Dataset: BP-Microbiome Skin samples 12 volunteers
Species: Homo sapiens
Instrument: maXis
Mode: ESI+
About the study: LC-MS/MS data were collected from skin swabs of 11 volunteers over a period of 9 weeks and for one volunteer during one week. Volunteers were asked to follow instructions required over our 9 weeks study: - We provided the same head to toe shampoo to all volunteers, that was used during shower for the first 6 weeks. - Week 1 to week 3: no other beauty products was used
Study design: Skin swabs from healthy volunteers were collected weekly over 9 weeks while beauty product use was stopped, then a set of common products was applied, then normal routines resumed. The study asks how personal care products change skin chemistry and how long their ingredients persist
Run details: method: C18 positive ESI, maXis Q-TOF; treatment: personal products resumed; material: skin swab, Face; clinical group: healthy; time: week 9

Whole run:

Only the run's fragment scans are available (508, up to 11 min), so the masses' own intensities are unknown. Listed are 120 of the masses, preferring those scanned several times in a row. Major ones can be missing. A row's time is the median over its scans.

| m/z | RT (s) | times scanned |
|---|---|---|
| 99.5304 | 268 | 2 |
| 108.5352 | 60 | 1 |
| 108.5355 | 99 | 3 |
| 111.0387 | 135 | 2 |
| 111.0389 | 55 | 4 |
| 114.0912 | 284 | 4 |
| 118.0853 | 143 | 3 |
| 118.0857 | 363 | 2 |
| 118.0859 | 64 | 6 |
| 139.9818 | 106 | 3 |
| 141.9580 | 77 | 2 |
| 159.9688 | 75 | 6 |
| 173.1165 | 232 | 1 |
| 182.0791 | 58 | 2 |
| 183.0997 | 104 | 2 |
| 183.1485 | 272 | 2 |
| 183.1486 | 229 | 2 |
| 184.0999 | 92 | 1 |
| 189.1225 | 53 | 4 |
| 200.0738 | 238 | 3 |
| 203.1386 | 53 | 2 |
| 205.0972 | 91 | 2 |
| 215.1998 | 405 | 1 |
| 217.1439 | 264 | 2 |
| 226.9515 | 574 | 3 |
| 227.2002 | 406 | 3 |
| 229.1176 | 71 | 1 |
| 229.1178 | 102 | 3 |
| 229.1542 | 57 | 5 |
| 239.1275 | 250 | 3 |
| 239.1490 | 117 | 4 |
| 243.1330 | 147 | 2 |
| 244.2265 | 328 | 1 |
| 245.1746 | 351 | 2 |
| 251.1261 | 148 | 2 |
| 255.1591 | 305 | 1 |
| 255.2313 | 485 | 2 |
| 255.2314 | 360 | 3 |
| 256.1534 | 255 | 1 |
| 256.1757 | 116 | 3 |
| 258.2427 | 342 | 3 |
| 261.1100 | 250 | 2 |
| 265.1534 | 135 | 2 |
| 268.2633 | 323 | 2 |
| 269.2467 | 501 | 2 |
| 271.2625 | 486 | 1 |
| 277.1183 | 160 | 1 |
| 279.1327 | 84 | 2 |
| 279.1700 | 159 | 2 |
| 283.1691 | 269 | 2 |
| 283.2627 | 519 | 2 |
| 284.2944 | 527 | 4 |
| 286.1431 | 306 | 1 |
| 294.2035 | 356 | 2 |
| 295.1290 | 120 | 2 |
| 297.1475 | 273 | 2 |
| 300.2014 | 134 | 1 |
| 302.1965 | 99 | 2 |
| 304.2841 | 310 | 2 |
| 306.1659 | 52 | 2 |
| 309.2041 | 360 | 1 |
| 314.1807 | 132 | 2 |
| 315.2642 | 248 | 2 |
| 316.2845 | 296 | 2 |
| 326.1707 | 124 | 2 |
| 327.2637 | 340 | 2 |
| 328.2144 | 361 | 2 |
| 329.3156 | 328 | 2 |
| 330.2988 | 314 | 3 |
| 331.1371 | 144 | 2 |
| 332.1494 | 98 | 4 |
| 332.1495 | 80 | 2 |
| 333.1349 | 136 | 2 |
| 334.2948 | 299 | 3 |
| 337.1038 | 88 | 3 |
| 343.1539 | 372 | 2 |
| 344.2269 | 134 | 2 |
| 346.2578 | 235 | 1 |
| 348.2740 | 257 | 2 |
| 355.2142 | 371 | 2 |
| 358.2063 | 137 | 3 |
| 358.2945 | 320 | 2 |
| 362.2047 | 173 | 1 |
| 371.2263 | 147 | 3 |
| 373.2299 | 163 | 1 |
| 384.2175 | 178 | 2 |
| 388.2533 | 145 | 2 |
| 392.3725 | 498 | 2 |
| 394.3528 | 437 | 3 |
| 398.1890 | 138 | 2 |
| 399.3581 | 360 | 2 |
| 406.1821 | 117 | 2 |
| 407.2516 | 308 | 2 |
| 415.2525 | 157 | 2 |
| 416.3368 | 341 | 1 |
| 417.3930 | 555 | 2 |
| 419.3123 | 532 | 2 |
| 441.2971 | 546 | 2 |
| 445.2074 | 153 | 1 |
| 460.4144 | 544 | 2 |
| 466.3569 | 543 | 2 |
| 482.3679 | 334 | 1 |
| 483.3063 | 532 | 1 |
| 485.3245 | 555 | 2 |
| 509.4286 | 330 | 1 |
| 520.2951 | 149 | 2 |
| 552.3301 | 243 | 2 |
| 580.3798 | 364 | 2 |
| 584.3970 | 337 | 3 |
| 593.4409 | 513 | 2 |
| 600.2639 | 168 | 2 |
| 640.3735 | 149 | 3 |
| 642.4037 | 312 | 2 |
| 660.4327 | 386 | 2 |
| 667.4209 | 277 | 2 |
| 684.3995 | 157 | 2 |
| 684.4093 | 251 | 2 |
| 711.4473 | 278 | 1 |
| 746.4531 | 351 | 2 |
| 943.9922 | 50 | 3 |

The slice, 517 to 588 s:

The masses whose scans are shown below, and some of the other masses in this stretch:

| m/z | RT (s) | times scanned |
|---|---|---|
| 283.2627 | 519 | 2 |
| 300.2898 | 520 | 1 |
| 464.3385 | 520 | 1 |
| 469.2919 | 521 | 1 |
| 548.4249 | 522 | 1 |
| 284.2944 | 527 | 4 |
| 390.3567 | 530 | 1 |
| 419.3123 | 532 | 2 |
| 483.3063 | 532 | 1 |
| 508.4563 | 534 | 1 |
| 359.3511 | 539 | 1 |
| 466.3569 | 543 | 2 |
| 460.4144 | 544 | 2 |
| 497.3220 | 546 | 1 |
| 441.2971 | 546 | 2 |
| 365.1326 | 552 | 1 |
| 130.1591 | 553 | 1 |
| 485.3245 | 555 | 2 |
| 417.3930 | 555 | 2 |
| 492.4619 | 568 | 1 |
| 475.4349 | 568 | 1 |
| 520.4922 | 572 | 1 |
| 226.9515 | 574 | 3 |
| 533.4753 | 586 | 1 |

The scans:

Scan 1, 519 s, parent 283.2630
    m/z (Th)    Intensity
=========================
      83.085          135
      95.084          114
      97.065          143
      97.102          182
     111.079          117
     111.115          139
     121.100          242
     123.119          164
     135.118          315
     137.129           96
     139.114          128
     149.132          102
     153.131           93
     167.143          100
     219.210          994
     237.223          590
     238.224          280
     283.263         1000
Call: Ion C18H35O2+, likely [M+H]+ of C18H34O2; structure open. Confidence 0.84. Class: Fatty Acyls.
Peaks: 83.085: C6H11+; 97.065: C6H9O+ (loss of C12H26O); 97.102: C7H13+ (loss of C11H22O2); 111.079: C7H11O+ (loss of C11H24O); 121.100: C9H13+; 149.132: C11H17+; 167.143: C11H19O+ (loss of C7H16O); 219.210: C16H27+; 237.223: C16H29O+ (loss of C2H6O); 283.263: C18H35O2+ (precursor)

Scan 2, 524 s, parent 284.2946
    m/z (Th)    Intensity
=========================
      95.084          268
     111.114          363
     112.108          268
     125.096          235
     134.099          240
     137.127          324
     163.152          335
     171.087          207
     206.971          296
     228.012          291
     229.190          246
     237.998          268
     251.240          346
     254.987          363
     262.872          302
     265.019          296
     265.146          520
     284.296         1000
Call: Ion formula probably C18H38NO+. Much of the strong signal is not assigned to this ion.

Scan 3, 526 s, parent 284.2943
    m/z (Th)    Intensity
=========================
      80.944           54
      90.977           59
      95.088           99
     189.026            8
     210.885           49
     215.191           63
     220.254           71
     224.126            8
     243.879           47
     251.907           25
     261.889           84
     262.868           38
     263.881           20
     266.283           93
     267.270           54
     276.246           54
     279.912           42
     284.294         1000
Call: Composition C18H38NO+; not identified further.

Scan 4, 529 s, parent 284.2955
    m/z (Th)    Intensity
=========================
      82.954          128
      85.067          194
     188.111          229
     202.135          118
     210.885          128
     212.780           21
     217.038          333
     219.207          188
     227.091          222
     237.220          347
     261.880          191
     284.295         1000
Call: Ion formula probably C18H38NO+. Much of the strong signal is not assigned to this ion.

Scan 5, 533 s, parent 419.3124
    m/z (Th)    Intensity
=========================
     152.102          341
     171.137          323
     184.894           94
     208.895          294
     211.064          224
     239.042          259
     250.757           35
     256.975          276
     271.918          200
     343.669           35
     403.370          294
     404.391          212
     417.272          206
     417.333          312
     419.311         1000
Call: Ion formula probably C26H43O4+. A better scan would help confirm this. Much of the strong signal is not assigned to this ion.

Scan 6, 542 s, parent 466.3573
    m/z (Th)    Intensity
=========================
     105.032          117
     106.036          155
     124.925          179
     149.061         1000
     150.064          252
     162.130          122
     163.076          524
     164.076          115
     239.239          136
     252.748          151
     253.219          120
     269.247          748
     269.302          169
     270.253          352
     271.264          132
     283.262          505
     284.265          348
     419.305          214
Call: Ion formula probably C27H48NO5+. A better scan would help confirm this. Confidence 0.70.
Peaks: 149.061: C9H9O2+; 163.076: C10H11O2+; 269.247: C17H33O2+ (loss of C10H15NO3); 271.264: C17H35O2+ (loss of C10H13NO3); 283.262: C18H35O2+ (loss of C9H13NO3)

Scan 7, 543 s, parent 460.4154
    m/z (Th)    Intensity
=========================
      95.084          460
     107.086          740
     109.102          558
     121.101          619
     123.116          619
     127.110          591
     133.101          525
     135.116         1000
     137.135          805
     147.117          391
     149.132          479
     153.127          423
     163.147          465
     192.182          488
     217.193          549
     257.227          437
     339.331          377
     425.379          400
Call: Ion formula probably C30H54NO2+. Confidence 0.86.
Peaks: 95.084: C7H11+; 107.086: C8H11+; 109.102: C8H13+; 121.101: C9H13+; 123.116: C9H15+; 133.101: C10H13+; 135.116: C10H15+; 147.117: C11H15+; 149.132: C11H17+; 153.127: C10H17O+; 163.147: C12H19+; 217.193: C16H25+; 257.227: C19H29+; 425.379: C30H49O+ (loss of H2O + NH3)

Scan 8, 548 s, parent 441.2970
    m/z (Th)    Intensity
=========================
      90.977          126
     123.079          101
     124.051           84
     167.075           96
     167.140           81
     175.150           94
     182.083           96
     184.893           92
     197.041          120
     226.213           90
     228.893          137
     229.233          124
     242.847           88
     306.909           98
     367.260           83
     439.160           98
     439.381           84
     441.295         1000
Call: Ion formula probably C26H42NaO4+. Another ion of the same compound would help confirm this.

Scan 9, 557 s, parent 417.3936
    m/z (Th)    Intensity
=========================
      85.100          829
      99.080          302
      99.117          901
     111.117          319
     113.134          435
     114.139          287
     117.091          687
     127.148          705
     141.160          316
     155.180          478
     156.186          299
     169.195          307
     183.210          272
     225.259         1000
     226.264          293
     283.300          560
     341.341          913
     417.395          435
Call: Ion formula probably C25H53O4+. Another ion of the same compound would help confirm this. Confidence 0.62.
Peaks: 85.100: C6H13+; 99.080: C6H11O+; 99.117: C7H15+; 111.117: C8H15+; 117.091: C6H13O2+; 127.148: C9H19+; 155.180: C11H23+; 169.195: C12H25+; 183.210: C13H27+; 225.259: C16H33+ (loss of C9H20O4); 283.300: C19H39O+ (loss of C6H14O3); 341.341: C22H45O2+ (loss of C3H8O2); 417.395: C25H53O4+ (precursor)

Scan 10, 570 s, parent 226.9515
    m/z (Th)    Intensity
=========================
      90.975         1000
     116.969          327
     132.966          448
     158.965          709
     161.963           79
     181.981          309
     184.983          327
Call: Likely salt cluster ion. A better scan would help confirm this. Confidence 0.95.

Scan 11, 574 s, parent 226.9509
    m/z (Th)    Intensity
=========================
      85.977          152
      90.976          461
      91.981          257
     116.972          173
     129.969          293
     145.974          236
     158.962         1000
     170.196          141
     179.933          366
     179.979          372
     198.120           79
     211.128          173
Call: Likely salt cluster ion. A better scan would help confirm this. Confidence 0.95.

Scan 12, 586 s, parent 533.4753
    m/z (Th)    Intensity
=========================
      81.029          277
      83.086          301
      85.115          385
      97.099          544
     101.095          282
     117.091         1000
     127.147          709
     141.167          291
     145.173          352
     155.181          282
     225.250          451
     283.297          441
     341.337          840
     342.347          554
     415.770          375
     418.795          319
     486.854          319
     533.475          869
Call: Small ions: 127.147 C9H19+, 83.086 C6H11+.

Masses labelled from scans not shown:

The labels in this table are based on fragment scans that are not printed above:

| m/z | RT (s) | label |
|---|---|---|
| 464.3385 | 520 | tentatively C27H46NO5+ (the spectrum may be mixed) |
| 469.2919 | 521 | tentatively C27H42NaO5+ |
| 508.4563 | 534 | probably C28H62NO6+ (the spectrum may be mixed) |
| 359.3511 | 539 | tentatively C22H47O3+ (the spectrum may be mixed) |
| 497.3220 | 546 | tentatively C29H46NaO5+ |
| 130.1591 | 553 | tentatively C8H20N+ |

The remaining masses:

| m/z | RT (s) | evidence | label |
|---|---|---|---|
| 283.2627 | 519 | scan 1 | probably C18H34O2 [M+H]+ |
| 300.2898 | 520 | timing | probably [M+NH4]+ of the molecule that gives 283.2627 (C18H34O2) |
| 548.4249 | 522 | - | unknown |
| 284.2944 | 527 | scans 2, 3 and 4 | tentatively C18H38NO+ (the spectrum may be mixed) |
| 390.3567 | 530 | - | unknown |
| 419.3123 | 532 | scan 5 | tentatively C26H43O4+ (the spectrum may be mixed) |
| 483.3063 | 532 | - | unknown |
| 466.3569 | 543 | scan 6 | tentatively C27H48NO5+ |
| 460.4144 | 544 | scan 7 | tentatively C30H54NO2+ |
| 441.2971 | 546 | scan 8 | tentatively C26H42NaO4+ |
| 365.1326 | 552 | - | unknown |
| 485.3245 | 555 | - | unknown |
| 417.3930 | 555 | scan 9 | tentatively C25H53O4+ |
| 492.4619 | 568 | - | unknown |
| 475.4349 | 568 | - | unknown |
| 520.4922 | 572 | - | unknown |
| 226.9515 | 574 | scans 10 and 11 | probably a salt cluster ion |
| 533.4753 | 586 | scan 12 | unknown |

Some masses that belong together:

- At 519 s, 2 masses probably come from one molecule, C18H34O2: 283.2627 [M+H]+ and 300.2898 [M+NH4]+.